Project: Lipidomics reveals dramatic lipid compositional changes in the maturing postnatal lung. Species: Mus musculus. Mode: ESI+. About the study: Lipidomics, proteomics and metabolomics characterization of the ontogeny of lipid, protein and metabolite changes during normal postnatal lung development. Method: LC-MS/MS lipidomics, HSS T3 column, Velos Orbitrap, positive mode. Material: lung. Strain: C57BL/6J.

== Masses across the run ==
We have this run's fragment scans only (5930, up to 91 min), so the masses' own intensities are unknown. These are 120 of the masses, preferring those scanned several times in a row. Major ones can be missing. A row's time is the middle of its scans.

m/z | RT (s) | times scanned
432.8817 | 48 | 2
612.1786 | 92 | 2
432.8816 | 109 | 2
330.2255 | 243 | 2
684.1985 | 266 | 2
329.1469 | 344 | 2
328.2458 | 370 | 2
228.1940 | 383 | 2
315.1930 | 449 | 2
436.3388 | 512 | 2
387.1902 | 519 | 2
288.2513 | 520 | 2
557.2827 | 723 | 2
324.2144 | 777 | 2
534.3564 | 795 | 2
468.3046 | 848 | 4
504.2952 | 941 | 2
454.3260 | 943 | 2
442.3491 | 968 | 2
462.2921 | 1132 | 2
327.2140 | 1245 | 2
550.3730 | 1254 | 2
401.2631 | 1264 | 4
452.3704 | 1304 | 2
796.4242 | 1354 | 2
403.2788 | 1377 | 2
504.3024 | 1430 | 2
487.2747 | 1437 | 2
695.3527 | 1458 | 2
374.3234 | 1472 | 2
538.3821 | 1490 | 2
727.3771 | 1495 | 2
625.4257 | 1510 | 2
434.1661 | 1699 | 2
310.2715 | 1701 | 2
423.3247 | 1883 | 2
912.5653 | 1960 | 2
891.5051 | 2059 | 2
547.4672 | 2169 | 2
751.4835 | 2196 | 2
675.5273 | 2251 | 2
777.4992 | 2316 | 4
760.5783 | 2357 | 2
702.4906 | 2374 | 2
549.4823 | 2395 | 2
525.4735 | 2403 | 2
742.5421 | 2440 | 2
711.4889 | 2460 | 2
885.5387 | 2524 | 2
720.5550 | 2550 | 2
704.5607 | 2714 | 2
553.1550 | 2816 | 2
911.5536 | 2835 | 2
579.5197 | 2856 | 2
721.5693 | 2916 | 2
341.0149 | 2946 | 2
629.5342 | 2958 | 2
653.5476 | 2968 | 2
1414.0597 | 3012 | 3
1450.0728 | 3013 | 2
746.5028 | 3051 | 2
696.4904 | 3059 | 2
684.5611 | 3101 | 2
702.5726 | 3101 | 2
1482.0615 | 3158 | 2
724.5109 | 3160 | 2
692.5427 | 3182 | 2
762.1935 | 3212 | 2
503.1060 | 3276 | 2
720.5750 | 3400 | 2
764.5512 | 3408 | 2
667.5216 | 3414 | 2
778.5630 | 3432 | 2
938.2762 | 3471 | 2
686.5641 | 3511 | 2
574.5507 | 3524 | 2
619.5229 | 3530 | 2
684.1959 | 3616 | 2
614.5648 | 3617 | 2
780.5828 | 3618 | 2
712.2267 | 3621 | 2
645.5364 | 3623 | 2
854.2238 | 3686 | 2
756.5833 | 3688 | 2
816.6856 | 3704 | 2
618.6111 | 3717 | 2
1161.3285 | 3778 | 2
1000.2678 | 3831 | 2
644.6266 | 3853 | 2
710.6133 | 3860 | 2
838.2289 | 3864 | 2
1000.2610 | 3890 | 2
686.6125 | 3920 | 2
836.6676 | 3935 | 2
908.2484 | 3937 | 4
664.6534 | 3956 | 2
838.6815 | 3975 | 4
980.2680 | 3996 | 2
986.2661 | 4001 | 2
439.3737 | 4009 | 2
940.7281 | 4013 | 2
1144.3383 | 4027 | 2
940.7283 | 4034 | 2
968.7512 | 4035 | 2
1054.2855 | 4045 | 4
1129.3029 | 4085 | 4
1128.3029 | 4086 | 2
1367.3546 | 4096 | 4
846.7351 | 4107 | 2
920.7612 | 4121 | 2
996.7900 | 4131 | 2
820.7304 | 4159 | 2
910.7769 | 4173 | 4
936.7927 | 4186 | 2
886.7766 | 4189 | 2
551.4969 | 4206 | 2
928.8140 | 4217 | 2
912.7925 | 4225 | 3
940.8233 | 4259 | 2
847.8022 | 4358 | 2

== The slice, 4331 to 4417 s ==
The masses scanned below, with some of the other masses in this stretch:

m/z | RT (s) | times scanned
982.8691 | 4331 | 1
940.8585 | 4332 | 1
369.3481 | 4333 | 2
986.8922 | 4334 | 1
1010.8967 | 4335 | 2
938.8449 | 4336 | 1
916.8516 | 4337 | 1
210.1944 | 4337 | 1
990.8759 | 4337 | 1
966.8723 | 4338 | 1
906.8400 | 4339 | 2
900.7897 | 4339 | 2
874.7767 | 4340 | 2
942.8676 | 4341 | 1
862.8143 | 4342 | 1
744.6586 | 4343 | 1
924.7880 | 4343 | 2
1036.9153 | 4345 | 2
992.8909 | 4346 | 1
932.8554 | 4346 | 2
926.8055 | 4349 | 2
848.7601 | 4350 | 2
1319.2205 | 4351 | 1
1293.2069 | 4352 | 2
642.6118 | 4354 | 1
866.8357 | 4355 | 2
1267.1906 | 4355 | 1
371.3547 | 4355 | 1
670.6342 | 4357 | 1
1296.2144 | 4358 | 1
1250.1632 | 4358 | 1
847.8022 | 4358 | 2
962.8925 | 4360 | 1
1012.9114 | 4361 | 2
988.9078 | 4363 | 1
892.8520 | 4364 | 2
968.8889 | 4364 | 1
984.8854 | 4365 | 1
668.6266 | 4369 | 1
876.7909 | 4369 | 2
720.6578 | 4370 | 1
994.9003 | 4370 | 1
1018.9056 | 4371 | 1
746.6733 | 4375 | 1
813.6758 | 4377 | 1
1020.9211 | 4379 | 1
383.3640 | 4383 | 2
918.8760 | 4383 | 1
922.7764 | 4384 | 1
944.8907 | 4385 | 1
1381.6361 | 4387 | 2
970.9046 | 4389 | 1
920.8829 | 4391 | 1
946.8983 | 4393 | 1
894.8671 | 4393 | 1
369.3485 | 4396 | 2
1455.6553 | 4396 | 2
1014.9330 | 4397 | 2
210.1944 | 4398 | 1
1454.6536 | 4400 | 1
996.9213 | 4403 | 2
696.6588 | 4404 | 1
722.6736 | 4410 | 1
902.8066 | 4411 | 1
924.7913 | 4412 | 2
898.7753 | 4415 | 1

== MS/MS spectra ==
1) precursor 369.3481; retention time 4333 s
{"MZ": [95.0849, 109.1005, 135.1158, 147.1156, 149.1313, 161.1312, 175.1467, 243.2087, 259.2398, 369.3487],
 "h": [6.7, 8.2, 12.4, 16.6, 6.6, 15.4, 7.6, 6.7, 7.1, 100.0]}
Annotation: Ion formula C27H45+; adduct and structure open. Class: Steroids and steroid derivatives.
Annotated peaks:
- m/z 95.0849 C7H11+
- m/z 109.1005 C8H13+
- m/z 135.1158 C10H15+
- m/z 147.1156 C11H15+
- m/z 149.1313 C11H17+
- m/z 161.1312 C12H17+
- m/z 175.1467 C13H19+
- m/z 243.2087 C18H27+
- m/z 259.2398 C19H31+
- m/z 369.3487 C27H45+ (precursor)

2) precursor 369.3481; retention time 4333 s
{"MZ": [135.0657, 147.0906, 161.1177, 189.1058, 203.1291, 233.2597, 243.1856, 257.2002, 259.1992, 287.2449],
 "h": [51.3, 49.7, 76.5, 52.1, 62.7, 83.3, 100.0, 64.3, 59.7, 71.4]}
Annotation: Ion formula C27H45+; adduct and structure open. This scan alone may not settle the call. Some main peaks are unassigned, so the spectrum may be mixed.

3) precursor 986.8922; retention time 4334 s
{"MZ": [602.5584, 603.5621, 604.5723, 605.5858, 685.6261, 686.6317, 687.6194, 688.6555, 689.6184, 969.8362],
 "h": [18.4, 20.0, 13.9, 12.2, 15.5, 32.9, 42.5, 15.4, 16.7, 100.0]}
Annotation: Best ion formula, uncertain: C63H118NO6+. What was isolated is the M+2 isotope of that ion.

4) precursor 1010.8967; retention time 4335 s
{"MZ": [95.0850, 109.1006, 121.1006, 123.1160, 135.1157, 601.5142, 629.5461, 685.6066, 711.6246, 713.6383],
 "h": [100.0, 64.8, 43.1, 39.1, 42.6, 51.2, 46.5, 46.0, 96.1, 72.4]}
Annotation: [M+NH4]+ of TG 62:5, C65H116O6 (rule-based lipid annotation).
Annotated peaks:
- m/z 95.0850 C7H11+
- m/z 109.1006 C8H13+
- m/z 121.1006 C9H13+
- m/z 123.1160 C9H15+
- m/z 135.1157 C10H15+
- m/z 601.5142 C39H69O4+
- m/z 629.5461 C41H73O4+
- m/z 685.6066 C45H81O4+
- m/z 711.6246 C47H83O4+
- m/z 713.6383 C47H85O4+

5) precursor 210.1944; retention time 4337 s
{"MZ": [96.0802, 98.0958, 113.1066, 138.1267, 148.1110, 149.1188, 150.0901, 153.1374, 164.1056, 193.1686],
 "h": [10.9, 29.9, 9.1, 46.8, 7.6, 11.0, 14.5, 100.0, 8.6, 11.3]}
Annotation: Likely formula C12H23N3 ([M+H]+, ion C12H24N3+).
Annotated peaks:
- m/z 96.0802 C6H10N+
- m/z 98.0958 C6H12N+
- m/z 113.1066 C6H13N2+ (loss of C6H11N)
- m/z 138.1267 C9H16N+ (loss of C3H8N2)
- m/z 149.1188 C10H15N+•
- m/z 153.1374 C9H17N2+ (loss of C3H7N)
- m/z 193.1686 C12H21N2+ (loss of NH3)

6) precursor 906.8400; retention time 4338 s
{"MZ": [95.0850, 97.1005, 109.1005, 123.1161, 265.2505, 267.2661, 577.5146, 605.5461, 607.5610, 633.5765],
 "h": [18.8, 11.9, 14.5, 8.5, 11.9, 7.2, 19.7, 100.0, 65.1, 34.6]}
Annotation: triacylglycerol; TG 54:1; C57H108O6; [M+NH4]+.
Annotated peaks:
- m/z 95.0850 C7H11+
- m/z 97.1005 C7H13+
- m/z 109.1005 C8H13+
- m/z 123.1161 C9H15+
- m/z 265.2505 C18H33O+
- m/z 267.2661 C18H35O+
- m/z 577.5146 C37H69O4+
- m/z 605.5461 C39H73O4+
- m/z 607.5610 C39H75O4+
- m/z 633.5765 C41H77O4+

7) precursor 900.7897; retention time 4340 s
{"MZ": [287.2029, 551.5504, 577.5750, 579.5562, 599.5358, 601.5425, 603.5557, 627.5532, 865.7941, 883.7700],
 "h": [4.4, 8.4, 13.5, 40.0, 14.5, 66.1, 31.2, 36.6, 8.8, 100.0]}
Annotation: Best ion formula, uncertain: C57H106NO6+.
Annotated peaks:
- m/z 551.5504 C40H71+
- m/z 599.5358 C40H71O3+
- m/z 603.5557 C39H73NO3+•
- m/z 627.5532 C38H75O6+
- m/z 883.7700 C57H103O6+ (loss of NH3)

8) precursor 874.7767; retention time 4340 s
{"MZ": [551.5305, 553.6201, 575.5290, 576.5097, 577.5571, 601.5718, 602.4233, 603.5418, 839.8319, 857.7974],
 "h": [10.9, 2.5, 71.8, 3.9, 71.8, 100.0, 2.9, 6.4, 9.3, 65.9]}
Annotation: Ion formula C55H104NO6+; adduct and structure open. This scan alone may not settle the call.

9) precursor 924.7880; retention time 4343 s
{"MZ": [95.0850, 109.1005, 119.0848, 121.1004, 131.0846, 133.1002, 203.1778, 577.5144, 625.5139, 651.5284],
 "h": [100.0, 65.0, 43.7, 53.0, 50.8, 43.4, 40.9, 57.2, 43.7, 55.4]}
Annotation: Level 3: TG 56:6 | C59H102O6 | [M+NH4]+. Sum composition; the individual chains are not resolved.
Annotated peaks:
- m/z 95.0850 C7H11+
- m/z 109.1005 C8H13+
- m/z 119.0848 C9H11+
- m/z 121.1004 C9H13+
- m/z 131.0846 C10H11+
- m/z 133.1002 C10H13+
- m/z 203.1778 C15H23+
- m/z 577.5144 C37H69O4+
- m/z 625.5139 C41H69O4+
- m/z 651.5284 C43H71O4+

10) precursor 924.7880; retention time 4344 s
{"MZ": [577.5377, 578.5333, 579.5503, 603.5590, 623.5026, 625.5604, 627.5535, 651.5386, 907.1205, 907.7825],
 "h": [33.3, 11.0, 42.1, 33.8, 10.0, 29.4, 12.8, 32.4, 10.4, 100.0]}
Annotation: Ion formula C59H106NO6+; adduct and structure open. This scan alone may not settle the call.

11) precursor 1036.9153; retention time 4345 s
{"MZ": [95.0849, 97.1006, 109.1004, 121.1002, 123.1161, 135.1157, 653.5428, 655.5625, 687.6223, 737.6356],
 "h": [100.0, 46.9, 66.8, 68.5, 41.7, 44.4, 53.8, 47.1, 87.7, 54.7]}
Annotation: Likely formula C67H118O6 ([M+NH4]+, ion C67H122NO6+). Class: Glycerolipids.
Annotated peaks:
- m/z 95.0849 C7H11+
- m/z 97.1006 C7H13+
- m/z 109.1004 C8H13+
- m/z 121.1002 C9H13+
- m/z 123.1161 C9H15+
- m/z 135.1157 C10H15+
- m/z 653.5428 C43H73O4+
- m/z 655.5625 C43H75O4+
- m/z 687.6223 C45H83O4+

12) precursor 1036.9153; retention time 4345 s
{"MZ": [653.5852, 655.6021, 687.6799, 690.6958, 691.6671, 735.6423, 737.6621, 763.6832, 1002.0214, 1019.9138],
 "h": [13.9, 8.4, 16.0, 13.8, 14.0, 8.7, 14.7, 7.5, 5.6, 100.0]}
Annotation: Best ion formula, uncertain: C67H122NO6+. Class: Glycerolipids.
Annotated peaks:
- m/z 653.5852 C44H77O3+
- m/z 690.6958 C50H90+•
- m/z 691.6671 C49H87O+
- m/z 735.6423 C46H87O6+
- m/z 737.6621 C46H89O6+
- m/z 1019.9138 C67H121NO5+•

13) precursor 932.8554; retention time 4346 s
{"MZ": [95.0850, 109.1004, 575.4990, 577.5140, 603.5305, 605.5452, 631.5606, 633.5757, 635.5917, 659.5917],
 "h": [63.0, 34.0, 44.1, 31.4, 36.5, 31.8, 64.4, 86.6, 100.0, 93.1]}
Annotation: [M+NH4]+ of TG 56:2, C59H110O6 (rule-based lipid annotation).
Annotated peaks:
- m/z 95.0850 C7H11+
- m/z 109.1004 C8H13+
- m/z 575.4990 C37H67O4+
- m/z 577.5140 C37H69O4+
- m/z 603.5305 C39H71O4+
- m/z 605.5452 C39H73O4+
- m/z 631.5606 C41H75O4+
- m/z 633.5757 C41H77O4+
- m/z 635.5917 C41H79O4+
- m/z 659.5917 C43H79O4+

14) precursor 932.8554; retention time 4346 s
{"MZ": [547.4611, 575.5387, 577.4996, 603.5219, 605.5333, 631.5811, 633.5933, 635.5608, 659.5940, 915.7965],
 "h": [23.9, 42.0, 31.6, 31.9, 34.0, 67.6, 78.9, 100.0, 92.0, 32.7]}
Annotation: Best ion formula, uncertain: C59H114NO6+.

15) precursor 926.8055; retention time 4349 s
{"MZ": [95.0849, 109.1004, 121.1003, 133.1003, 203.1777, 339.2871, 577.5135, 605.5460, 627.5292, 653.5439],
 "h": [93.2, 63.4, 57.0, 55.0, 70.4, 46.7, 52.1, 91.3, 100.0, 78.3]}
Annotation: [M+NH4]+ of TG 56:5, C59H104O6 (rule-based lipid annotation). Only the total of carbons and double bonds is known.
Annotated peaks:
- m/z 95.0849 C7H11+
- m/z 109.1004 C8H13+
- m/z 121.1003 C9H13+
- m/z 133.1003 C10H13+
- m/z 203.1777 C15H23+
- m/z 339.2871 C21H39O3+
- m/z 577.5135 C37H69O4+
- m/z 605.5460 C39H73O4+
- m/z 627.5292 C41H71O4+
- m/z 653.5439 C43H73O4+

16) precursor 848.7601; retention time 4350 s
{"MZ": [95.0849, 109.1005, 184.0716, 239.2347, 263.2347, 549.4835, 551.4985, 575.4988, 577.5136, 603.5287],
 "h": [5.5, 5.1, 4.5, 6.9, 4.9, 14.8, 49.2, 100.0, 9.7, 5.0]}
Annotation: Lipid: TG 50:2 (C53H98O6, [M+NH4]+).
Annotated peaks:
- m/z 95.0849 C7H11+
- m/z 109.1005 C8H13+
- m/z 239.2347 C16H31O+
- m/z 263.2347 C18H31O+
- m/z 549.4835 C35H65O4+
- m/z 551.4985 C35H67O4+
- m/z 575.4988 C37H67O4+
- m/z 577.5136 C37H69O4+
- m/z 603.5287 C39H71O4+

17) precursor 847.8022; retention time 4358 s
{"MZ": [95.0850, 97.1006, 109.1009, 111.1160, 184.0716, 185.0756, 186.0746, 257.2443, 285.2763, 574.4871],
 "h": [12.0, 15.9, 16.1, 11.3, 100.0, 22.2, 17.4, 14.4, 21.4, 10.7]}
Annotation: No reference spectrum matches. Formula: undetermined. Small ions: 111.1160 C8H15+, 109.1009 C8H13+, 97.1006 C7H13+, 95.0850 C7H11+.

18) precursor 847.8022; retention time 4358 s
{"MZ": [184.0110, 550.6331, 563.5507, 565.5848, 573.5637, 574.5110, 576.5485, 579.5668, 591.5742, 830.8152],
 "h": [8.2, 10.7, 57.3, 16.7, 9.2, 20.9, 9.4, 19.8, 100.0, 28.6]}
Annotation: Best ion formula, uncertain: C55H107O5+.

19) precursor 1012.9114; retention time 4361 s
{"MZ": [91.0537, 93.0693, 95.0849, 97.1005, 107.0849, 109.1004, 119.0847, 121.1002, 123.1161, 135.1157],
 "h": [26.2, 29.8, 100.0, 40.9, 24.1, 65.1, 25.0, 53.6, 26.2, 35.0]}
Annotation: Best ion formula, uncertain: C65H122NO6+.
Annotated peaks:
- m/z 91.0537 C7H7+
- m/z 93.0693 C7H9+
- m/z 95.0849 C7H11+
- m/z 97.1005 C7H13+
- m/z 107.0849 C8H11+
- m/z 109.1004 C8H13+
- m/z 119.0847 C9H11+
- m/z 121.1002 C9H13+
- m/z 123.1161 C9H15+
- m/z 135.1157 C10H15+

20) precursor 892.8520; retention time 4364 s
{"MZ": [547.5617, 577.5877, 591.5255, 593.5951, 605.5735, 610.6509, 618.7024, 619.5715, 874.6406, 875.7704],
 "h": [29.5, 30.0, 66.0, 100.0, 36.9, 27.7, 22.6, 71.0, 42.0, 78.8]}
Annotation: Best ion formula, uncertain: C57H112NO5+. What was isolated is the M+2 isotope of that ion.

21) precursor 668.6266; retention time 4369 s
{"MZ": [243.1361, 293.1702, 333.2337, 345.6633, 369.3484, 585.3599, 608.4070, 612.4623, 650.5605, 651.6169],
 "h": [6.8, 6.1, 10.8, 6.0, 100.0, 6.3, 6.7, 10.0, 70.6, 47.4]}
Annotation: Fragments are those of a cholesteryl ester. Mass fits CE 18:1, C45H78O2, as [M+NH4]+.
Annotated peaks:
- m/z 243.1361 C16H19O2+
- m/z 369.3484 C27H45+

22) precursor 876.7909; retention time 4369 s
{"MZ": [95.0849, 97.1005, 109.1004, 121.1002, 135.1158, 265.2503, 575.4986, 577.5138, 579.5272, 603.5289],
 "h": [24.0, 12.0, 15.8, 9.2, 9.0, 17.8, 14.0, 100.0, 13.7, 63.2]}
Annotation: [M+NH4]+ of TG 52:2, C55H102O6 (rule-based lipid annotation). Only the total of carbons and double bonds is known.
Annotated peaks:
- m/z 95.0849 C7H11+
- m/z 97.1005 C7H13+
- m/z 109.1004 C8H13+
- m/z 121.1002 C9H13+
- m/z 135.1158 C10H15+
- m/z 265.2503 C18H33O+
- m/z 575.4986 C37H67O4+
- m/z 577.5138 C37H69O4+
- m/z 603.5289 C39H71O4+

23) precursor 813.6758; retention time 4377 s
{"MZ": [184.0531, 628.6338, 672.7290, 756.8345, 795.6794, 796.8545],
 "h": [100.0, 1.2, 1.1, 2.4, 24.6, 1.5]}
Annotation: Best ion formula, uncertain: C47H94N2O6P+.

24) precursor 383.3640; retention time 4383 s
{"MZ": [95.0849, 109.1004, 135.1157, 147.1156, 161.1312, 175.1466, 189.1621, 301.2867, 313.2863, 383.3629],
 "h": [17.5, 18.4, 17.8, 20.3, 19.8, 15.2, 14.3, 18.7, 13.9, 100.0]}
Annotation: Ion formula C28H47+; adduct and structure open.
Candidates, with the chance of each:
- CC(C)CCCC(C)C1(C)CCC2C3CC=C4CC(O)CCC4(C)C3CCC21C as [M+H-H2O]+: 0.20
- Campesterol, CC(C)C(C)CCC(C)C1CCC2C3CC=C4CC(O)CCC4(C)C3CCC12C as [M+H-H2O]+: 0.11
- C=C1CCC2(C)C(=CCC3C2CCC2(C)C(C(C)CCCC(C)C)CCC32)C1 as [M+H]+: 0.10
- CC(C)CCCC(C)C1CCC2C3CC=C4CC(C)(O)CCC4(C)C3CCC12C as [M+H-H2O]+: 0.06
- CC(C)CCCC(C)C1CCCC2C3CC=C4CC(O)CCC4(C)C3CCC12C as [M+H-H2O]+: 0.06
- none of these: 0.47
Annotated peaks:
- m/z 95.0849 C7H11+
- m/z 109.1004 C8H13+
- m/z 135.1157 C10H15+
- m/z 147.1156 C11H15+
- m/z 161.1312 C12H17+
- m/z 175.1466 C13H19+
- m/z 189.1621 C14H21+
- m/z 301.2867 C22H37+ (loss of C6H10)
- m/z 313.2863 C23H37+ (loss of C5H10)
- m/z 383.3629 C28H47+ (precursor)

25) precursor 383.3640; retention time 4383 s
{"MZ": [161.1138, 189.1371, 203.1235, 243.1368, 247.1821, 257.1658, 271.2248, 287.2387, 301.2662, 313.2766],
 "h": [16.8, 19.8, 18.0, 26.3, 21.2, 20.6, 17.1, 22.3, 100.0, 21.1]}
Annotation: Ion formula C28H47+; adduct and structure open. This scan alone may not settle the call. Some main peaks are unassigned, so the spectrum may be mixed.

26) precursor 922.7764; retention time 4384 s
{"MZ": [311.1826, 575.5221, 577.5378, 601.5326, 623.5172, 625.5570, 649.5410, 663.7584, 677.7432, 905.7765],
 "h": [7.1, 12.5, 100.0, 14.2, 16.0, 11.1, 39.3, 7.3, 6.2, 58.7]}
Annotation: Best ion formula, uncertain: C59H104NO6+.
Annotated peaks:
- m/z 311.1826 C17H27O5+
- m/z 575.5221 C34H71O6+
- m/z 601.5326 C43H69O+
- m/z 649.5410 C43H71NO3+•
- m/z 905.7765 C59H103NO5+•

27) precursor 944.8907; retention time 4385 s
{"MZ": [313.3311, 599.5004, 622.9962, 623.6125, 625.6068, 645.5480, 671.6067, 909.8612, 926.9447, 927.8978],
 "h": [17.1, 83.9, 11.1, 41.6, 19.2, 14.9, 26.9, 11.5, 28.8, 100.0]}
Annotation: Best ion formula, uncertain: C61H118NO5+. Some main peaks are unassigned, so the spectrum may be mixed.

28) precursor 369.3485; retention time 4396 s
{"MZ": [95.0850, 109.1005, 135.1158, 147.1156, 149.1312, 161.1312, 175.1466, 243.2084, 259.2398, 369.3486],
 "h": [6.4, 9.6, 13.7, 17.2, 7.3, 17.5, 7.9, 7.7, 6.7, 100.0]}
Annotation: Ion formula C27H45+; adduct and structure open. Class: Steroids and steroid derivatives.
Annotated peaks:
- m/z 95.0850 C7H11+
- m/z 109.1005 C8H13+
- m/z 135.1158 C10H15+
- m/z 147.1156 C11H15+
- m/z 149.1312 C11H17+
- m/z 161.1312 C12H17+
- m/z 175.1466 C13H19+
- m/z 243.2084 C18H27+
- m/z 259.2398 C19H31+
- m/z 369.3486 C27H45+ (precursor)

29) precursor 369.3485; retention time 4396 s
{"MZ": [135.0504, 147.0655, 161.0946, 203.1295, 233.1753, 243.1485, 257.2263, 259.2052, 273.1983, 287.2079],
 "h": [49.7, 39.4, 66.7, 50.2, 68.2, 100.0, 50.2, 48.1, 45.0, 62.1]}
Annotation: Ion formula C27H45+; adduct and structure open. This scan alone may not settle the call. Some main peaks are unassigned, so the spectrum may be mixed.

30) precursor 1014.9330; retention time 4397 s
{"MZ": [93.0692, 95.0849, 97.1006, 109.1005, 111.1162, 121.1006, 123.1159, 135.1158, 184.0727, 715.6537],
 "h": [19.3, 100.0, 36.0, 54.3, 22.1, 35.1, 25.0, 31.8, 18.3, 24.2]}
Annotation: triacylglycerol; TG 62:3; C65H120O6; [M+NH4]+.
Annotated peaks:
- m/z 93.0692 C7H9+
- m/z 95.0849 C7H11+
- m/z 97.1006 C7H13+
- m/z 109.1005 C8H13+
- m/z 111.1162 C8H15+
- m/z 121.1006 C9H13+
- m/z 123.1159 C9H15+
- m/z 135.1158 C10H15+
- m/z 715.6537 C47H87O4+

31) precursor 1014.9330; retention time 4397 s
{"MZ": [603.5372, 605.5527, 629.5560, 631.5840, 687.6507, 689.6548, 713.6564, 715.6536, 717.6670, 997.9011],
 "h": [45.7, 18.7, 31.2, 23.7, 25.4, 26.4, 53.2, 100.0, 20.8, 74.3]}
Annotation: Ion formula C65H124NO6+; adduct and structure open. Class: Glycerolipids.
Annotated peaks:
- m/z 631.5840 C38H79O6+
- m/z 687.6507 C45H85NO3+•
- m/z 715.6536 C47H87O4+

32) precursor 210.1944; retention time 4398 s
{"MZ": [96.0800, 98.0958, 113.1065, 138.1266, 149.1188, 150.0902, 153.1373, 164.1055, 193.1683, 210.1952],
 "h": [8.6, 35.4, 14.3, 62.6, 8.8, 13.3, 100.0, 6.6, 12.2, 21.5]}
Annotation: Likely formula C12H23N3 ([M+H]+, ion C12H24N3+).
Annotated peaks:
- m/z 96.0800 C6H10N+
- m/z 98.0958 C6H12N+
- m/z 113.1065 C6H13N2+ (loss of C6H11N)
- m/z 138.1266 C9H16N+ (loss of C3H8N2)
- m/z 153.1373 C9H17N2+ (loss of C3H7N)
- m/z 193.1683 C12H21N2+ (loss of NH3)
- m/z 210.1952 C12H24N3+ (precursor)

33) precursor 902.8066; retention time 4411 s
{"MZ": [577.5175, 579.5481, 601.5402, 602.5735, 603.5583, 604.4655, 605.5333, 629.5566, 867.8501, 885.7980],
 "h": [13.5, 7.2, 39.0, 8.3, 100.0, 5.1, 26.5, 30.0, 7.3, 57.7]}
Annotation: Ion formula C57H108NO6+; adduct and structure open. This scan alone may not settle the call.

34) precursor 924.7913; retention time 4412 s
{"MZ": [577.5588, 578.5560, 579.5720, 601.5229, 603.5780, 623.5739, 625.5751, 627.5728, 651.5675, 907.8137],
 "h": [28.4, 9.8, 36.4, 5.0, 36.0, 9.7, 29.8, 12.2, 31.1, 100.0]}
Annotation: Best ion formula, uncertain: C59H106NO6+.

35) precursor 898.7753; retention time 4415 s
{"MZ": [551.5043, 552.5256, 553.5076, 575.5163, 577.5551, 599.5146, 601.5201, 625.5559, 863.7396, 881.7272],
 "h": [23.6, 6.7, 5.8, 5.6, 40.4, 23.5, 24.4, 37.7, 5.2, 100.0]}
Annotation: Best ion formula, uncertain: C57H104NO6+.

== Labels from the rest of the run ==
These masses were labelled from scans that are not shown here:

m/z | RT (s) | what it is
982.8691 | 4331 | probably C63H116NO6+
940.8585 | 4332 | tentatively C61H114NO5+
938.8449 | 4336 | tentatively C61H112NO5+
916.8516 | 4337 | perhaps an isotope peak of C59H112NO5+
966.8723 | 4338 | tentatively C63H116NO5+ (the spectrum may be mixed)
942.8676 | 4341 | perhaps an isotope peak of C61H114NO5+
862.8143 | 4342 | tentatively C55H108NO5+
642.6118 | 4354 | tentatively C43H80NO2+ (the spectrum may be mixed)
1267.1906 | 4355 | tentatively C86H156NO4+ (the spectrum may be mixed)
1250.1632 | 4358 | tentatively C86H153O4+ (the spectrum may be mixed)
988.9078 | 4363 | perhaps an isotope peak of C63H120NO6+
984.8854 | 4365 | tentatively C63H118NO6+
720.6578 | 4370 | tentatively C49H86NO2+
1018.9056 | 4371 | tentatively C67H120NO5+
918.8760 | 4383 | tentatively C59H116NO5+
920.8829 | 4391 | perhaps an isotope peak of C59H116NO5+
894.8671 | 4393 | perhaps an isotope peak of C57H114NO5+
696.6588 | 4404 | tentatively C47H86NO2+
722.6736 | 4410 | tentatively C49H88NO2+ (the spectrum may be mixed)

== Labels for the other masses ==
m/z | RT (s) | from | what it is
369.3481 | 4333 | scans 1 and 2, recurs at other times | C27H45+ (perhaps background, or a peak's tail)
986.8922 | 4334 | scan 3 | perhaps an isotope peak of C63H118NO6+
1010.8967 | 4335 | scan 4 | TG 62:5, C65H116O6 [M+NH4]+
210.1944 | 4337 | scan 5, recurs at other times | probably C12H23N3 [M+H]+ (perhaps background, or a peak's tail)
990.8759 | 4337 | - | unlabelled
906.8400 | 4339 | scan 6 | TG 54:1, C57H108O6 [M+NH4]+
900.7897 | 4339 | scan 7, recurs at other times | tentatively C57H106NO6+ (perhaps background, or a peak's tail)
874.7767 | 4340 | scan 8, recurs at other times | probably C55H104NO6+ (perhaps background, or a peak's tail)
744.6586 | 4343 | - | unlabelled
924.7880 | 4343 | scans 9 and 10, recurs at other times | TG 56:6, C59H102O6 [M+NH4]+ (perhaps background, or a peak's tail)
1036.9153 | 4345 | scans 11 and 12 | probably C67H118O6 [M+NH4]+
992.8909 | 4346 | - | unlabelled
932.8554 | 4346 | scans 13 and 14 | TG 56:2, C59H110O6 [M+NH4]+
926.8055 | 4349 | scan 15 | TG 56:5, C59H104O6 [M+NH4]+
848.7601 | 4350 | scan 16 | TG 50:2, C53H98O6 [M+NH4]+
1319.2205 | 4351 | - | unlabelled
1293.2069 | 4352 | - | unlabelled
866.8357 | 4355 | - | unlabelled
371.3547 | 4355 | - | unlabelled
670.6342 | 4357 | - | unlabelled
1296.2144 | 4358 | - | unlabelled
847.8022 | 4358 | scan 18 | tentatively C55H107O5+
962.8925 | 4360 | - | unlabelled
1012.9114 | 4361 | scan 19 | tentatively C65H122NO6+
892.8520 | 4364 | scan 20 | perhaps an isotope peak of C57H112NO5+
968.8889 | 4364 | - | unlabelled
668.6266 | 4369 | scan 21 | CE 18:1, C45H78O2 [M+NH4]+
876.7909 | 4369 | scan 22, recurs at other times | TG 52:2, C55H102O6 [M+NH4]+ (perhaps background, or a peak's tail)
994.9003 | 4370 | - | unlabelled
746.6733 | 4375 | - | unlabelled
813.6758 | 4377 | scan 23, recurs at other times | tentatively C47H94N2O6P+ (perhaps background, or a peak's tail)
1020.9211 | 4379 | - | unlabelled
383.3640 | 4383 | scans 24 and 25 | C28H47+
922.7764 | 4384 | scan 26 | tentatively C59H104NO6+
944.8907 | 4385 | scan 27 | tentatively C61H118NO5+ (the spectrum may be mixed)
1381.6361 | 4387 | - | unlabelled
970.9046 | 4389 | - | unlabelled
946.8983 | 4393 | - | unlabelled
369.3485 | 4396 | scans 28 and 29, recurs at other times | C27H45+ (perhaps background, or a peak's tail)
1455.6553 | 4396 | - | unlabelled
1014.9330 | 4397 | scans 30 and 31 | TG 62:3, C65H120O6 [M+NH4]+
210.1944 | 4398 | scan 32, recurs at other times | probably C12H23N3 [M+H]+ (perhaps background, or a peak's tail)
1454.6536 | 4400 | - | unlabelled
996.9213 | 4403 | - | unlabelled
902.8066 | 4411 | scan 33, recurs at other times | probably C57H108NO6+ (perhaps background, or a peak's tail)
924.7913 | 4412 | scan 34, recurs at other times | tentatively C59H106NO6+ (perhaps background, or a peak's tail)
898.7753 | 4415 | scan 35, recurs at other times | tentatively C57H104NO6+ (perhaps background, or a peak's tail)